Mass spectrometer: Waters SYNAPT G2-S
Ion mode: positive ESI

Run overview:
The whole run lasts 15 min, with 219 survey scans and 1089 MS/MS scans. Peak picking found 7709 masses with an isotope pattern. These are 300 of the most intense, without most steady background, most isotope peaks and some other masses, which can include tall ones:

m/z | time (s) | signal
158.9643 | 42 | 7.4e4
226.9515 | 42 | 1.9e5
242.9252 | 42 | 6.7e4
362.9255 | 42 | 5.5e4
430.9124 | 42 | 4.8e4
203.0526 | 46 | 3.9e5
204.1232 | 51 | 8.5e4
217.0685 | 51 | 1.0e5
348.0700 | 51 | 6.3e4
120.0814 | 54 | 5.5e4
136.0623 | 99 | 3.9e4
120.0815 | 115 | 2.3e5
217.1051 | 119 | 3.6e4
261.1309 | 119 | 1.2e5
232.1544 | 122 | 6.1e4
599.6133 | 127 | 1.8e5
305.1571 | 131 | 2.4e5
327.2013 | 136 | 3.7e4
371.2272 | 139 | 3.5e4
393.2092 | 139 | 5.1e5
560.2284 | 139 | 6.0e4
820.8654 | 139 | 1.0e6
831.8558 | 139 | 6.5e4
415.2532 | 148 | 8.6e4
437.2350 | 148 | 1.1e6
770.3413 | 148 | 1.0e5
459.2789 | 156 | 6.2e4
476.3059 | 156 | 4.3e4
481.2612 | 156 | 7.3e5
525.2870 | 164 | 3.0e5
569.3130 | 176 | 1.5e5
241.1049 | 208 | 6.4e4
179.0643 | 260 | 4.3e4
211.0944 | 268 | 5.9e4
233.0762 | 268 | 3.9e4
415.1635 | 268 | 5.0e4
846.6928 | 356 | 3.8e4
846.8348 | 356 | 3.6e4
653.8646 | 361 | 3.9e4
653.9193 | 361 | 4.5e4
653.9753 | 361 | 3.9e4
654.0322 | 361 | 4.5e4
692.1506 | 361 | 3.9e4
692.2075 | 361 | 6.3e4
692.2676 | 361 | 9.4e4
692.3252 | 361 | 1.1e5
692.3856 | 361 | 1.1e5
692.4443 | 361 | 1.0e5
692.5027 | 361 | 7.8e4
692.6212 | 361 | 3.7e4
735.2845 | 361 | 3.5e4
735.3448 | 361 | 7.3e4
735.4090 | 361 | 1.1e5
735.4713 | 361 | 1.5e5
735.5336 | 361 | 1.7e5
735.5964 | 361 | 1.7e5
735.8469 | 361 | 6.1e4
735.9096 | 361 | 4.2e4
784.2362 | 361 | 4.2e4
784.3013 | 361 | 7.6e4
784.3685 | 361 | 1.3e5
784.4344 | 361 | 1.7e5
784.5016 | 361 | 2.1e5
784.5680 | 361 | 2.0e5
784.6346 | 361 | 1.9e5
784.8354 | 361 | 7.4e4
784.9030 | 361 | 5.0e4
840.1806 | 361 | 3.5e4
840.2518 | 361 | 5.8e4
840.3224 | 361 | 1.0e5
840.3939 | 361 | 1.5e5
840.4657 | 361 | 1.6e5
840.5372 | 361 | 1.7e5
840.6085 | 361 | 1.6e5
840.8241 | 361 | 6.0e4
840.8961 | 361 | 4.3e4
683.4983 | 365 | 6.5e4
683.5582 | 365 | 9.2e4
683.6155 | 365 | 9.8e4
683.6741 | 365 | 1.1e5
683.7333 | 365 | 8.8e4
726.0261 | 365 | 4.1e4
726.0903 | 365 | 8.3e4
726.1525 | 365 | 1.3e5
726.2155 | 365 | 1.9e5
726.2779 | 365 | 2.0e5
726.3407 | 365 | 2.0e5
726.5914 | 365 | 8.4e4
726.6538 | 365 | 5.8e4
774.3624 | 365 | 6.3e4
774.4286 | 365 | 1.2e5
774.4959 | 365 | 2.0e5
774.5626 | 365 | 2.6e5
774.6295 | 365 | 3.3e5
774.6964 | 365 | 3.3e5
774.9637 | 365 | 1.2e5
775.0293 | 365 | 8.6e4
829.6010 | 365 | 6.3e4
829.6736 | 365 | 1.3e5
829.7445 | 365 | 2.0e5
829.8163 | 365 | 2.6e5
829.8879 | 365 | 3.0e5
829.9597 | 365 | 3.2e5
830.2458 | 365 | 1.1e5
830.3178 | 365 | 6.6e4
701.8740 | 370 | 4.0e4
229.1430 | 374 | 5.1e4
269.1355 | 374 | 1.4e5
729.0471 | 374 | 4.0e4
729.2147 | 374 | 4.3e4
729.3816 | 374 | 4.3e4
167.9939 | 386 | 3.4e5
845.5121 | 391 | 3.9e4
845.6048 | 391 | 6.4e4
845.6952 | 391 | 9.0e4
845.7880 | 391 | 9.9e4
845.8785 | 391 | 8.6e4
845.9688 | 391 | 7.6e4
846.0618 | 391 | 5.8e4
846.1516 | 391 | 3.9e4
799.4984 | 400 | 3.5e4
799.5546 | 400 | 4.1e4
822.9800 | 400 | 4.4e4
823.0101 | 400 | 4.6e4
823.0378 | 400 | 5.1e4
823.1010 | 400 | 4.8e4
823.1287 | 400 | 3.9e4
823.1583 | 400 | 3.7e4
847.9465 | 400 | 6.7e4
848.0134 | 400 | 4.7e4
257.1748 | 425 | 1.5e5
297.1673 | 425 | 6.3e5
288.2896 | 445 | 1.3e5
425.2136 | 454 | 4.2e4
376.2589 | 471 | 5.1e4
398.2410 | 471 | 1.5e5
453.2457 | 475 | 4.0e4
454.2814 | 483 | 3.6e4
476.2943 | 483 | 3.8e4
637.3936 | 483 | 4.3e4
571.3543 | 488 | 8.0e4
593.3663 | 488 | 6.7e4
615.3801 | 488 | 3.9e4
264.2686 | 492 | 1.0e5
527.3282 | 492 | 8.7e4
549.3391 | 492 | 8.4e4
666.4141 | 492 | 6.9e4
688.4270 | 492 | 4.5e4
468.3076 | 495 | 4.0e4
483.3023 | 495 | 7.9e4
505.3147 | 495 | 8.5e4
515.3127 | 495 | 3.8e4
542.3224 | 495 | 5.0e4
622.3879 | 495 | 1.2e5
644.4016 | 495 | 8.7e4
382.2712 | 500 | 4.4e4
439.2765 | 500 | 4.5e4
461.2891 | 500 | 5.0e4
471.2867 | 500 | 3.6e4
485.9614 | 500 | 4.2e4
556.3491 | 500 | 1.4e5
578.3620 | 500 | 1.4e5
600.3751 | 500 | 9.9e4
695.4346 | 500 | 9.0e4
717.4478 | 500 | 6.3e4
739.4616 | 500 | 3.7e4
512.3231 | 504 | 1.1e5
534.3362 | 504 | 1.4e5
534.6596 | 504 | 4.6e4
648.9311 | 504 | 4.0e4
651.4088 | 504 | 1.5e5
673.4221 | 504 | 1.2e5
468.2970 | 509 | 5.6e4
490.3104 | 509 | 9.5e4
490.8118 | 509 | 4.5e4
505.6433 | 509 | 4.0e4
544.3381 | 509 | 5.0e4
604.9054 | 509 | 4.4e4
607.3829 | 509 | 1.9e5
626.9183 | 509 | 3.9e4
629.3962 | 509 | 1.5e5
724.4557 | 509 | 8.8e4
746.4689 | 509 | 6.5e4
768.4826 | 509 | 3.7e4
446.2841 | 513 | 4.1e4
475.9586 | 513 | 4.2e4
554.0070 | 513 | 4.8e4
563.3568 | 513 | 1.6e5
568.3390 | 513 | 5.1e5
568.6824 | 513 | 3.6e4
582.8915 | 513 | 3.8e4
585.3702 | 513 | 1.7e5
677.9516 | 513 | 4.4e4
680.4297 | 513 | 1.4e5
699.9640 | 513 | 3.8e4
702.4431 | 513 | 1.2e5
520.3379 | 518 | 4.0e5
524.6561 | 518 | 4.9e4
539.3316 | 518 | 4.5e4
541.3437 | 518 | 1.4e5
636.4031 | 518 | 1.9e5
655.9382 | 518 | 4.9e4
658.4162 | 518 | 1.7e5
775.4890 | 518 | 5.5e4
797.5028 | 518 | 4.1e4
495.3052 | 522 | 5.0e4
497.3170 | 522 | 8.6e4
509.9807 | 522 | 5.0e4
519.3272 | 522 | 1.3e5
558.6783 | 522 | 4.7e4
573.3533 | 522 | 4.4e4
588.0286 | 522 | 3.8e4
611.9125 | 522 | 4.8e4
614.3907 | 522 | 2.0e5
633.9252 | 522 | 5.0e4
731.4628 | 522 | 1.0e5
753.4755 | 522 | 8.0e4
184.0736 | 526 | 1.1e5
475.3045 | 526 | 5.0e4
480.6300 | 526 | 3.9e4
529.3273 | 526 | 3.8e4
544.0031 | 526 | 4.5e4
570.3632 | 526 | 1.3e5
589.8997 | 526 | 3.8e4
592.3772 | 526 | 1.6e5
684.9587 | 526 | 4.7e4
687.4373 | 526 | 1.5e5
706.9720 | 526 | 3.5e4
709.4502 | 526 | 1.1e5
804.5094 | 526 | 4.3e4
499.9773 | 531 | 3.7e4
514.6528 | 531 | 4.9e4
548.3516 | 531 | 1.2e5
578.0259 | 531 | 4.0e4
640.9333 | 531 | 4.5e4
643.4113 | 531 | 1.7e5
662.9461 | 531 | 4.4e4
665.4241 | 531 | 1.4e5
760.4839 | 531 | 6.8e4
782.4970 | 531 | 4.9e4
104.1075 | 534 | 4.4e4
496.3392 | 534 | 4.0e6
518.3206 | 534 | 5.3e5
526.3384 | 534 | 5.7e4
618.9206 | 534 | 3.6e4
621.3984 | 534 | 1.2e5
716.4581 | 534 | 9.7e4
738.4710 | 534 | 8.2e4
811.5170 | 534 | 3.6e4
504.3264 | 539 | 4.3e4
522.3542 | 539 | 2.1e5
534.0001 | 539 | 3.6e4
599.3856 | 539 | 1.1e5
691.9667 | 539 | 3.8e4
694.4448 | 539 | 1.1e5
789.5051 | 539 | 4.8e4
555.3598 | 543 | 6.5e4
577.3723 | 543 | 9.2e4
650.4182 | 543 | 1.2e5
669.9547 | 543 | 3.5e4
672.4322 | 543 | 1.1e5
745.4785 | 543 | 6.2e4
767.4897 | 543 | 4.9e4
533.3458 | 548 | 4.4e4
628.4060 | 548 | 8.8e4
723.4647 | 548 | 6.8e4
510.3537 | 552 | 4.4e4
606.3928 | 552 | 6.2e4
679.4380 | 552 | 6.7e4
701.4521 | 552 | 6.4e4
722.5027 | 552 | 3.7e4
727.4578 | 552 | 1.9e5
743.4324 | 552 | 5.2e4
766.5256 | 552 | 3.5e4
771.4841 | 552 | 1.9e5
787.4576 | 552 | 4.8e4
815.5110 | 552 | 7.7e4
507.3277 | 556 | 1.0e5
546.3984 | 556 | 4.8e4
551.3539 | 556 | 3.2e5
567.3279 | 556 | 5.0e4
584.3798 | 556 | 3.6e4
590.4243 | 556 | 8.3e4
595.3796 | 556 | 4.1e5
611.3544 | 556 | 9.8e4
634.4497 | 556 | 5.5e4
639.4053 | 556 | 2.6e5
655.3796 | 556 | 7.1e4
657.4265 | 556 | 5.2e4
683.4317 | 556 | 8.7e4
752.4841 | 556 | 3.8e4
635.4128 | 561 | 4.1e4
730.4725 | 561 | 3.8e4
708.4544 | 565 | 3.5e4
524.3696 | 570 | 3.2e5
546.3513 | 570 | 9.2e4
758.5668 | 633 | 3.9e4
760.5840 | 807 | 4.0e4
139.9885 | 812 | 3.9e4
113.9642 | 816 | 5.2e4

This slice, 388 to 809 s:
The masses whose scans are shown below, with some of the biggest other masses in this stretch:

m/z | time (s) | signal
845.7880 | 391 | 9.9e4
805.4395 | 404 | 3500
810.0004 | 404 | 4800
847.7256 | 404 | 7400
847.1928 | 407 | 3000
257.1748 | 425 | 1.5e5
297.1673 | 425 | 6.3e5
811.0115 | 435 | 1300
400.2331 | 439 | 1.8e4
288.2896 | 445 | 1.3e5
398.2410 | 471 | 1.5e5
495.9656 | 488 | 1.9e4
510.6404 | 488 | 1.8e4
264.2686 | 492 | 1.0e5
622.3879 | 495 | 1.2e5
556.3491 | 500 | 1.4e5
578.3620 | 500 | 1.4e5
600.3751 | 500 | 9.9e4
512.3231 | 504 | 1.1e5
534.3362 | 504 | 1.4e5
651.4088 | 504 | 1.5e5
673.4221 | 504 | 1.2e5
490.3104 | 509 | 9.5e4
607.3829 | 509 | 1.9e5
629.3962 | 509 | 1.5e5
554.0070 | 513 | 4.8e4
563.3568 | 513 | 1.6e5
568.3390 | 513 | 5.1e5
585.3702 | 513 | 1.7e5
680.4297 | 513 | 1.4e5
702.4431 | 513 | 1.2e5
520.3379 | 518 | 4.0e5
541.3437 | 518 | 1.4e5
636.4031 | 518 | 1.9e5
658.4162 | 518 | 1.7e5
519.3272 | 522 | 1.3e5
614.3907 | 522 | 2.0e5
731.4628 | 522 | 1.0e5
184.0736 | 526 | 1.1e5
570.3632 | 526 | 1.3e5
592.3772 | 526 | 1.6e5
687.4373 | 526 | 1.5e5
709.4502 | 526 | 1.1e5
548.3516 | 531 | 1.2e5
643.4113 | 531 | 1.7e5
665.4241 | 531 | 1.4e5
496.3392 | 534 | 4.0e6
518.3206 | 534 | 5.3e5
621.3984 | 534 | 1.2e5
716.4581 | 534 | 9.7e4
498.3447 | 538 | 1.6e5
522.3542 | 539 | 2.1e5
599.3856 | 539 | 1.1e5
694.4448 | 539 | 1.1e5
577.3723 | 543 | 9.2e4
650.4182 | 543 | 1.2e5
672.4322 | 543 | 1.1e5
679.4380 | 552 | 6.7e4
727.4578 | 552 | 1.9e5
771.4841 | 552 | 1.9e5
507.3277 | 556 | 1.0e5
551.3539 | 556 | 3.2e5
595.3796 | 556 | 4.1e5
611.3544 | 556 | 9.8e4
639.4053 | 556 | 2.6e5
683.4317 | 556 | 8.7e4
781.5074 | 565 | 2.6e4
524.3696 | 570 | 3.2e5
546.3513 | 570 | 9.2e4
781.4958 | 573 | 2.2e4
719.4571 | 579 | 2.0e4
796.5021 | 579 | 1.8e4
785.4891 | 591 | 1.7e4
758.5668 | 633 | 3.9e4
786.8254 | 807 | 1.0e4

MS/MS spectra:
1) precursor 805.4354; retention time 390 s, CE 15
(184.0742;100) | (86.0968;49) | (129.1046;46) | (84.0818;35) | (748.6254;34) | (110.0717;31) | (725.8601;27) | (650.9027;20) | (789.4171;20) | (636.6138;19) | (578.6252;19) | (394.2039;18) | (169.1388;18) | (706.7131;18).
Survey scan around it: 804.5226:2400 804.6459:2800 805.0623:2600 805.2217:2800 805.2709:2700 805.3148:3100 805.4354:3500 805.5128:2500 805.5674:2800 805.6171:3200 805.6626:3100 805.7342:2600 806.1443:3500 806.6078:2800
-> Not annotated. The spectrum may be mixed.

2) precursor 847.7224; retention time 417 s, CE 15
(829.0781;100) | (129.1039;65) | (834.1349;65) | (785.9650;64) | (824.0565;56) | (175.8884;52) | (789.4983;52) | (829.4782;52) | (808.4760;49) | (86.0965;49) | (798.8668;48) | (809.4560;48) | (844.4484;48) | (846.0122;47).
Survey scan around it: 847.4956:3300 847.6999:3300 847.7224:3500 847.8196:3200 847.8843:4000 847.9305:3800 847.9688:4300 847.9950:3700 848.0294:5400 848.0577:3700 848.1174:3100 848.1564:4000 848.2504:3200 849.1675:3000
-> Unassigned. The spectrum may be mixed.

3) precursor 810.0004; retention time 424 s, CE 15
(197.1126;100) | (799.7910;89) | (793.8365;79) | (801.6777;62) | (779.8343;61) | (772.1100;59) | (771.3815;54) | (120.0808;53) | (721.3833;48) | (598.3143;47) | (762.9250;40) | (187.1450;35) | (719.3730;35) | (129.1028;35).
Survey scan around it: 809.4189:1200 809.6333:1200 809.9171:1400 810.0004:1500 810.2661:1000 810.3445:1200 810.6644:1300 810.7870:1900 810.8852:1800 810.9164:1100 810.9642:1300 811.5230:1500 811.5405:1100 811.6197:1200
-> No confident match or formula. The spectrum may be mixed.

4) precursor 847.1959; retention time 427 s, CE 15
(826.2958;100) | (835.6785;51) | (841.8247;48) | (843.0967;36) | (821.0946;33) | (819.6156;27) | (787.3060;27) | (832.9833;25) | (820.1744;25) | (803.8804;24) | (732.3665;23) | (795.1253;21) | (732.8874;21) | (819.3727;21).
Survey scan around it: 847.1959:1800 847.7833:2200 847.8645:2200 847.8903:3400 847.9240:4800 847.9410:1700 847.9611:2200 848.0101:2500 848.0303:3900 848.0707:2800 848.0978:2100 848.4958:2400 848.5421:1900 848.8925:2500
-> No confident match or formula. The spectrum may be mixed.

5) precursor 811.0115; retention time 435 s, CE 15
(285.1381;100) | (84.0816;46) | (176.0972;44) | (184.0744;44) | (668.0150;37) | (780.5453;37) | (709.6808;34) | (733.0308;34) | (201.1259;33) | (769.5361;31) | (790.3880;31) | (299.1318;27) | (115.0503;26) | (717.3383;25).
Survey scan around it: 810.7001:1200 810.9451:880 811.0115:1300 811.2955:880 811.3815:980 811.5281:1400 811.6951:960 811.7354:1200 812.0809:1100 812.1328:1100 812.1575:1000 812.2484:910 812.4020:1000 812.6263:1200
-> No annotation. The spectrum may be mixed.

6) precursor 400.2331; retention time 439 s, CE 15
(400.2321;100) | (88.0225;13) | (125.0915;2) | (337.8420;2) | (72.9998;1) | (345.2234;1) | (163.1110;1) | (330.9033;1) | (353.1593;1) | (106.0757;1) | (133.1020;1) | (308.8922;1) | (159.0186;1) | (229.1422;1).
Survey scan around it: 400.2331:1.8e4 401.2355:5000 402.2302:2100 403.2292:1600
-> No confident match or formula.

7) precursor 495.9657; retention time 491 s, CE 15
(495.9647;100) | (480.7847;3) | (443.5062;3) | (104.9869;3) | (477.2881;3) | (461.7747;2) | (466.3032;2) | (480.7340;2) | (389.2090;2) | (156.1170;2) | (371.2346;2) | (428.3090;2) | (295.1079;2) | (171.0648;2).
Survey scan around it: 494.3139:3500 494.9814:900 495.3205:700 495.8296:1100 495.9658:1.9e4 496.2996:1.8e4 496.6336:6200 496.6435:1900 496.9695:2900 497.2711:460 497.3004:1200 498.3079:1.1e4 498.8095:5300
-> Reads as multiply charged ion. This ion alone may not settle the call. The spectrum may be mixed.

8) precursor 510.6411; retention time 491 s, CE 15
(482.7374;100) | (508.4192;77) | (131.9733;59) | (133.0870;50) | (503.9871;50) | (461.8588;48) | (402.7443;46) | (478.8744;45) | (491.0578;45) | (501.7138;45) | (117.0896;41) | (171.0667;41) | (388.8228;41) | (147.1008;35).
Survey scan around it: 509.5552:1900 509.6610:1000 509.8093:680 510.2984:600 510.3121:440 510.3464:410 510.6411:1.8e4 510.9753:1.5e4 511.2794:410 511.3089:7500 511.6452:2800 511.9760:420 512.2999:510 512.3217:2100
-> Reads as multiply charged ion. This ion alone may not settle the call. The spectrum may be mixed.

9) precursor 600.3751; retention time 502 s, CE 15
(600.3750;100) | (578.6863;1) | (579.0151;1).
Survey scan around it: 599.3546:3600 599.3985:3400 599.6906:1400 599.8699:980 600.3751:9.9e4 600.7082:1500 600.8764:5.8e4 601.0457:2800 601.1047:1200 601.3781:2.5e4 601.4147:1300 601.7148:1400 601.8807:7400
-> Reads as multiply charged ion. This ion alone may not settle the call.

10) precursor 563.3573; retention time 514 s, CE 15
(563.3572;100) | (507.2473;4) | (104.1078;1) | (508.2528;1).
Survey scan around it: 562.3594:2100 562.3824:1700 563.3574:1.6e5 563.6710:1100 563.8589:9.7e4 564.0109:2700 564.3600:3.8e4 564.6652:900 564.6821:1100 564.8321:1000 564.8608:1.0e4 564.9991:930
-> Reads as multiply charged ion. This ion alone may not settle the call.

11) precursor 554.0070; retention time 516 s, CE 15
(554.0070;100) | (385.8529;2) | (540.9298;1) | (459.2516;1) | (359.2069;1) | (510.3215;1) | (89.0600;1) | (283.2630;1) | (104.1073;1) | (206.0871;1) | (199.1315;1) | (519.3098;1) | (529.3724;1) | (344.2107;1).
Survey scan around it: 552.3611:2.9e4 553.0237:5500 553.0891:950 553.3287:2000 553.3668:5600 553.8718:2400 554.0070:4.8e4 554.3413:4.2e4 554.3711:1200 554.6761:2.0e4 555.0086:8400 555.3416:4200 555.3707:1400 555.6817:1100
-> Reads as multiply charged ion. This ion alone may not settle the call. The spectrum may be mixed.

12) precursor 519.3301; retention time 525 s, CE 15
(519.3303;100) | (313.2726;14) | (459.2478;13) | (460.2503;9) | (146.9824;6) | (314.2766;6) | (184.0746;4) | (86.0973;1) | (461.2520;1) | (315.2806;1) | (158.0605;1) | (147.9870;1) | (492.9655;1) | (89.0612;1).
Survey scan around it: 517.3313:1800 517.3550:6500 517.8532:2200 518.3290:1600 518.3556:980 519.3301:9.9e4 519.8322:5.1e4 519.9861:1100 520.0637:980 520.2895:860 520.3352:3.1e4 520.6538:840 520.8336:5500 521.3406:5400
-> Tentative composition C30H47O7+. The call may need more than this one scan.

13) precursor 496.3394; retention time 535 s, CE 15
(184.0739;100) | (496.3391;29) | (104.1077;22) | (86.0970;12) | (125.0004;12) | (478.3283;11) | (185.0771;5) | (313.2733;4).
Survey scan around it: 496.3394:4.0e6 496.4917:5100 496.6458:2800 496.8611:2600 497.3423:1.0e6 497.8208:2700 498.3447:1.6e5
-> lysophosphatidylcholine; LPC 16:0; C24H50NO7P; [M+H]+.
Annotated peaks: 496.3391 precursor; 478.3283 C24H49NO6P+ loss of H2O; 313.2733 C19H37O3+; 184.0739 C5H15NO4P+; 125.0004 C2H6O4P+; 104.1077 C5H14NO+; 86.0970 C5H12N+

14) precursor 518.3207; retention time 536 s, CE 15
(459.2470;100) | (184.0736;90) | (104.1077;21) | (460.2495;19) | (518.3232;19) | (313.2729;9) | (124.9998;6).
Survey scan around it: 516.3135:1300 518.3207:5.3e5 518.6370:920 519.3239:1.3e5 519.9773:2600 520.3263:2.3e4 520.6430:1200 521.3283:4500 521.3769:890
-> Comes out with scan 13, and together they fit one molecule, C24H50NO7P, as [M+H]+ there and [M+Na]+ here. The ion is then C24H50NNaO7P+.

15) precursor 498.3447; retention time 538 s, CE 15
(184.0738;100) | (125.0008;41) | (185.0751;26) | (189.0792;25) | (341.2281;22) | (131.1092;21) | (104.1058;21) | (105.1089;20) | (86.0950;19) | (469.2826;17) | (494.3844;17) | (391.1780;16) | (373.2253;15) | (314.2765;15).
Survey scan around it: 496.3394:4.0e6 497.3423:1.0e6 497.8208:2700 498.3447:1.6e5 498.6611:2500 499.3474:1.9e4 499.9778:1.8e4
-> Tentative composition C24H51NO7P+. The selected precursor is its M+2 isotope peak.

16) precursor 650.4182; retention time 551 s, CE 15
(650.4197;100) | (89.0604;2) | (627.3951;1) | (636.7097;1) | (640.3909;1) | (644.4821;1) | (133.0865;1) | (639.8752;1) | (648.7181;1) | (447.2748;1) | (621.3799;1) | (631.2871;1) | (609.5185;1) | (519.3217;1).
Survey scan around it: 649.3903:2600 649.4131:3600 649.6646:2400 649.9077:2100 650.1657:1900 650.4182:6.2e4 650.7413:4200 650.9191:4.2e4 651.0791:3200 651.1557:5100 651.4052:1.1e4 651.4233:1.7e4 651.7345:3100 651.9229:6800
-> Reads as multiply charged ion. This ion alone may not settle the call. The spectrum may be mixed.

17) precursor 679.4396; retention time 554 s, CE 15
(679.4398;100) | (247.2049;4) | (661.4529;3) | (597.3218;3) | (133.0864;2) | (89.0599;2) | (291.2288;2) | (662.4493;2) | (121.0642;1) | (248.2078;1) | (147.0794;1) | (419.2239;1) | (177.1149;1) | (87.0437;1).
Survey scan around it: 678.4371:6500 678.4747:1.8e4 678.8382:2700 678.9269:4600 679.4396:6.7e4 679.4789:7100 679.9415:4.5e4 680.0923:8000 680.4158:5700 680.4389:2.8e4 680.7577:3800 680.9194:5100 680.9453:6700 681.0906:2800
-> Reads as multiply charged ion. This ion alone may not settle the call. The spectrum may be mixed.

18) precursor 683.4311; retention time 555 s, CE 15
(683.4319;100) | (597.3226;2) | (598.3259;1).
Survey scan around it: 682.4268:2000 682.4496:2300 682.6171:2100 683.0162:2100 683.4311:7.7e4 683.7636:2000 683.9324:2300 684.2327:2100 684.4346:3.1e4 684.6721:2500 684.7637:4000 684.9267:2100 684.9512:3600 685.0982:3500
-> Tentative composition C35H64NaO11+. This ion alone may not settle the call.

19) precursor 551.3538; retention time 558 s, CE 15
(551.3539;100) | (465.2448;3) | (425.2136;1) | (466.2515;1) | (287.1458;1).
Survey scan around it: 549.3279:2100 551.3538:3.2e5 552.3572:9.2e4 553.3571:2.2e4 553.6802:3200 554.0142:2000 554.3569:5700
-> Composition C29H52NaO8+; not identified further. A better scan would help confirm this.

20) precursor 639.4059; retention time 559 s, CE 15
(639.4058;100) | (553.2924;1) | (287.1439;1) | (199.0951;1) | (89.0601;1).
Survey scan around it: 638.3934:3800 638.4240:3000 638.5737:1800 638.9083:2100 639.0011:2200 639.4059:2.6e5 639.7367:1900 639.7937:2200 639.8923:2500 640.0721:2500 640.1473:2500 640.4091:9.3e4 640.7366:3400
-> Tentative composition C33H60NaO10+. A better scan would help confirm this.
Annotated peaks: 639.4058 precursor; 199.0951 C8H16NaO4+; 89.0601 C4H9O2+

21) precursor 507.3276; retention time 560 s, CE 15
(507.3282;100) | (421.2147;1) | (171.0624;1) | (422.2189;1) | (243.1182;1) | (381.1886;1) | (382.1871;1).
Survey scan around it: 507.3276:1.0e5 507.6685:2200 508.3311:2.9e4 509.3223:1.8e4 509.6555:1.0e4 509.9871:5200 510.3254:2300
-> Tentative composition C27H48NaO7+.

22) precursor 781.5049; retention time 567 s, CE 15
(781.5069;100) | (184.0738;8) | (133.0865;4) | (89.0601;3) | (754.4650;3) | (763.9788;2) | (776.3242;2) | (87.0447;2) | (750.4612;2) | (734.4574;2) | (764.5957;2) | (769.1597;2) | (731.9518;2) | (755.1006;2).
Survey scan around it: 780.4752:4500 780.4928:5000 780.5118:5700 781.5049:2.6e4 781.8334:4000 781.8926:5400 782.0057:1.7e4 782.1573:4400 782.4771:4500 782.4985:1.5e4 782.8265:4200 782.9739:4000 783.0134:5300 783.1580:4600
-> Reads as multiply charged ion. This ion alone may not settle the call. The spectrum may be mixed.

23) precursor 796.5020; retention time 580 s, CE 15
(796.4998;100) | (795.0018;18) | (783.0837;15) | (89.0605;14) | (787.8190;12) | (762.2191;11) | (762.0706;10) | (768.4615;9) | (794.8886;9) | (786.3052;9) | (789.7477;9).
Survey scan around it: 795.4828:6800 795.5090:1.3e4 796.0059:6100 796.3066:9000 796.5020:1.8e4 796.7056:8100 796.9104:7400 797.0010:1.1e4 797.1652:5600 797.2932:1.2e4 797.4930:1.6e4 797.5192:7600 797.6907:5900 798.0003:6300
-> Reads as multiply charged ion. This ion alone may not settle the call. The spectrum may be mixed.

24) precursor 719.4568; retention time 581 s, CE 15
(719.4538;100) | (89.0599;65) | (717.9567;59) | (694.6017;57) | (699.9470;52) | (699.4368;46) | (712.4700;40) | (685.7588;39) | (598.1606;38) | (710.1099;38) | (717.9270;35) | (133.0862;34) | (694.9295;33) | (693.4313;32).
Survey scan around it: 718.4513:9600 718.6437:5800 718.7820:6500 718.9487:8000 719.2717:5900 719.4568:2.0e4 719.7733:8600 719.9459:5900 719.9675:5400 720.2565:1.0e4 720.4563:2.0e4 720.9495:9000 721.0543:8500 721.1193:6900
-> Reads as multiply charged ion. This ion alone may not settle the call. The spectrum may be mixed.

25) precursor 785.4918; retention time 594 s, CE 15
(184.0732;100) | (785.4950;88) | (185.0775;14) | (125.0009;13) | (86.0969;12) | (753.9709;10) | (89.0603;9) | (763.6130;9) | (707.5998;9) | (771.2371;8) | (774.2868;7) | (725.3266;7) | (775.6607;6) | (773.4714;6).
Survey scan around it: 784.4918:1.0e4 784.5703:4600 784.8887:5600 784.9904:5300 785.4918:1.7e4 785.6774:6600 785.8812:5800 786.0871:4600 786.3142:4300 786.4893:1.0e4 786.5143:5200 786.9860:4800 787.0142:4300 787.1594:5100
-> No annotation. The spectrum may be mixed.

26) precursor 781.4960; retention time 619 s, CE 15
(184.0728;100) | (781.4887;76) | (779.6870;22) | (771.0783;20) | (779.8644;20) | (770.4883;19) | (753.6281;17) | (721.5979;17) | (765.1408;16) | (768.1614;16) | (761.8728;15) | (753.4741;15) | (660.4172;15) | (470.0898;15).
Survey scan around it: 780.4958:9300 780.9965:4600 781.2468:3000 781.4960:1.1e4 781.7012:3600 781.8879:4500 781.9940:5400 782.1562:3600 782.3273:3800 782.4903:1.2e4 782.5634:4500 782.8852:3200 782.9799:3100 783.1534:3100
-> Unassigned. The spectrum may be mixed.

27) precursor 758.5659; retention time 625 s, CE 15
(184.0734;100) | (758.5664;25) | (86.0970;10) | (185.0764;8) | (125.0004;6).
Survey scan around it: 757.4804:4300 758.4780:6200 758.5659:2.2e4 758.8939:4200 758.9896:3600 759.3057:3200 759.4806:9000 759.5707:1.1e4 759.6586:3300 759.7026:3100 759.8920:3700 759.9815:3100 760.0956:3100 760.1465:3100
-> Lipid PC 34:2 (C42H80NO8P, [M+H]+); chains and positions are not fixed. A better scan would help confirm this. The spectrum may be mixed.
Annotated peaks: 758.5664 precursor; 184.0734 C5H15NO4P+; 125.0004 C2H6O4P+; 86.0970 C5H12N+

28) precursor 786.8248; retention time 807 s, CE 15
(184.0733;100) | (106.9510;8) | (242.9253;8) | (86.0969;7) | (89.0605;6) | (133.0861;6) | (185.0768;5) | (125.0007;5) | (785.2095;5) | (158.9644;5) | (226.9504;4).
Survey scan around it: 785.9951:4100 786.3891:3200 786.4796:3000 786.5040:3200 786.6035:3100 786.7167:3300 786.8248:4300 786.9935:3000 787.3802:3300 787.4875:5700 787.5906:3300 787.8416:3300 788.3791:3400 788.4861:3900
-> Unassigned. The spectrum may be mixed.

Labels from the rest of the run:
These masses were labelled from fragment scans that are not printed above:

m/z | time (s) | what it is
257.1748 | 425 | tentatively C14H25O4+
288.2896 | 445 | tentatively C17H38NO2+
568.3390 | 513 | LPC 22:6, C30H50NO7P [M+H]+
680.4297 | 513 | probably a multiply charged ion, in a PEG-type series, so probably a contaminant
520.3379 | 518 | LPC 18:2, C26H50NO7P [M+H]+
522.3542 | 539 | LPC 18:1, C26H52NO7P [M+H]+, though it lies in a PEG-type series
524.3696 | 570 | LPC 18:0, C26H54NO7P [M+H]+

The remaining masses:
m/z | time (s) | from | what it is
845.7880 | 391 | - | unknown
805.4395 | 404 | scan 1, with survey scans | probably an isotope peak of 805.1165
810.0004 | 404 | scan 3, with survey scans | probably an isotope peak of 809.3276
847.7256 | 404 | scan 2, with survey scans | probably an isotope peak of 847.3823
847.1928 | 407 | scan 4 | unknown
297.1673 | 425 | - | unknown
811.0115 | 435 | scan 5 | unknown
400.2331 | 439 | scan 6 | unknown
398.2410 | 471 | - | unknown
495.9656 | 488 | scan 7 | probably a multiply charged ion, in a PEG-type series, so probably a contaminant
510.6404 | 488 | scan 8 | probably a multiply charged ion, in a PEG-type series, so probably a contaminant
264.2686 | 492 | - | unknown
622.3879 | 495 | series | likely a PEG-type polymer or detergent, one of a series with steps of C2H4O
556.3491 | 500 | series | likely a PEG-type polymer or detergent, one of a series with steps of C2H4O
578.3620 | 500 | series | likely a PEG-type polymer or detergent, one of a series with steps of C2H4O
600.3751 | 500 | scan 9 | probably a multiply charged ion, in a PEG-type series, so probably a contaminant
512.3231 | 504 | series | likely a PEG-type polymer or detergent, one of a series with steps of C2H4O
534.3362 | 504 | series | likely a PEG-type polymer or detergent, one of a series with steps of C2H4O
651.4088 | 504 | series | likely a PEG-type polymer or detergent, one of a series with steps of C2H4O
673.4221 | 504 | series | likely a PEG-type polymer or detergent, one of a series with steps of C2H4O
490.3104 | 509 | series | likely a PEG-type polymer or detergent, one of a series with steps of C2H4O
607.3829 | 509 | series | likely a PEG-type polymer or detergent, one of a series with steps of C2H4O
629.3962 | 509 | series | likely a PEG-type polymer or detergent, one of a series with steps of C2H4O
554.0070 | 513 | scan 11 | probably a multiply charged ion, in a PEG-type series, so probably a contaminant
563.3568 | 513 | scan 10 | probably a multiply charged ion, in a PEG-type series, so probably a contaminant
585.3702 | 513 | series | likely a PEG-type polymer or detergent, one of a series with steps of C2H4O
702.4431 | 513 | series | likely a PEG-type polymer or detergent, one of a series with steps of C2H4O
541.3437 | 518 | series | likely a PEG-type polymer or detergent, one of a series with steps of C2H4O
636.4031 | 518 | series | likely a PEG-type polymer or detergent, one of a series with steps of C2H4O
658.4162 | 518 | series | likely a PEG-type polymer or detergent, one of a series with steps of C2H4O
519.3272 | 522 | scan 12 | tentatively C30H47O7+, in a PEG-type series, so probably a contaminant
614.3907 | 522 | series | likely a PEG-type polymer or detergent, one of a series with steps of C2H4O
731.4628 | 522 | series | likely a PEG-type polymer or detergent, one of a series with steps of C2H4O
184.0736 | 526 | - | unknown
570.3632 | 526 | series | likely a PEG-type polymer or detergent, one of a series with steps of C2H4O
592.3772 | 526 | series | likely a PEG-type polymer or detergent, one of a series with steps of C2H4O
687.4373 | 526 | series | likely a PEG-type polymer or detergent, one of a series with steps of C2H4O
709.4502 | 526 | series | likely a PEG-type polymer or detergent, one of a series with steps of C2H4O
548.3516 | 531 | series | likely a PEG-type polymer or detergent, one of a series with steps of C2H4O
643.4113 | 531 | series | likely a PEG-type polymer or detergent, one of a series with steps of C2H4O
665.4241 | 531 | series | likely a PEG-type polymer or detergent, one of a series with steps of C2H4O
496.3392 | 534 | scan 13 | LPC 16:0, C24H50NO7P [M+H]+
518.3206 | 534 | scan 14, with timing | probably [M+Na]+ of the molecule that gives 496.3392 (LPC 16:0)
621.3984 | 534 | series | likely a PEG-type polymer or detergent, one of a series with steps of C2H4O
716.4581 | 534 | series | likely a PEG-type polymer or detergent, one of a series with steps of C2H4O
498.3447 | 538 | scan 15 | perhaps an isotope peak of C24H51NO7P+
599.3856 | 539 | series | likely a PEG-type polymer or detergent, one of a series with steps of C2H4O
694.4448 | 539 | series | likely a PEG-type polymer or detergent, one of a series with steps of C2H4O
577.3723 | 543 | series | likely a PEG-type polymer or detergent, one of a series with steps of C2H4O
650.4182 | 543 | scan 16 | probably a multiply charged ion, in a PEG-type series, so probably a contaminant
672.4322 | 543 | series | likely a PEG-type polymer or detergent, one of a series with steps of C2H4O
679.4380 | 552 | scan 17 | probably a multiply charged ion, in a PEG-type series, so probably a contaminant
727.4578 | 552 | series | likely a PEG-type polymer or detergent, one of a series with steps of C2H4O
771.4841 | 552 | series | likely a PEG-type polymer or detergent, one of a series with steps of C2H4O
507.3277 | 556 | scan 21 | tentatively C27H48NaO7+, in a PEG-type series, so probably a contaminant
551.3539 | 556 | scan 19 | probably C29H52NaO8+, in a PEG-type series, so probably a contaminant
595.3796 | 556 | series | likely a PEG-type polymer or detergent, one of a series with steps of C2H4O
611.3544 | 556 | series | likely a PEG-type polymer or detergent, one of a series with steps of C2H4O
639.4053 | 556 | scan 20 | tentatively C33H60NaO10+, in a PEG-type series, so probably a contaminant
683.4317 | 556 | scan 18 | tentatively C35H64NaO11+, in a PEG-type series, so probably a contaminant
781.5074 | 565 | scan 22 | probably a multiply charged ion, in a PEG-type series, so probably a contaminant
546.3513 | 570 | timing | probably [M+Na]+ of the molecule that gives 524.3696 (LPC 18:0)
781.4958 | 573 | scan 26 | unknown
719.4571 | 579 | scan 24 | probably a multiply charged ion
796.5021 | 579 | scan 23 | probably a multiply charged ion
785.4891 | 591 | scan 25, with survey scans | probably an isotope peak of 783.4852
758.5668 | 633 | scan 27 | likely PC 34:2, C42H80NO8P [M+H]+ (the spectrum may be mixed)
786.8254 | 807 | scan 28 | unknown

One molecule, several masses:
- At 534 s, 2 masses probably come from one molecule, LPC 16:0 (C24H50NO7P): 496.3392 [M+H]+ and 518.3206 [M+Na]+.
- At 570 s, 2 masses probably come from one molecule, LPC 18:0 (C26H54NO7P): 524.3696 [M+H]+ and 546.3513 [M+Na]+.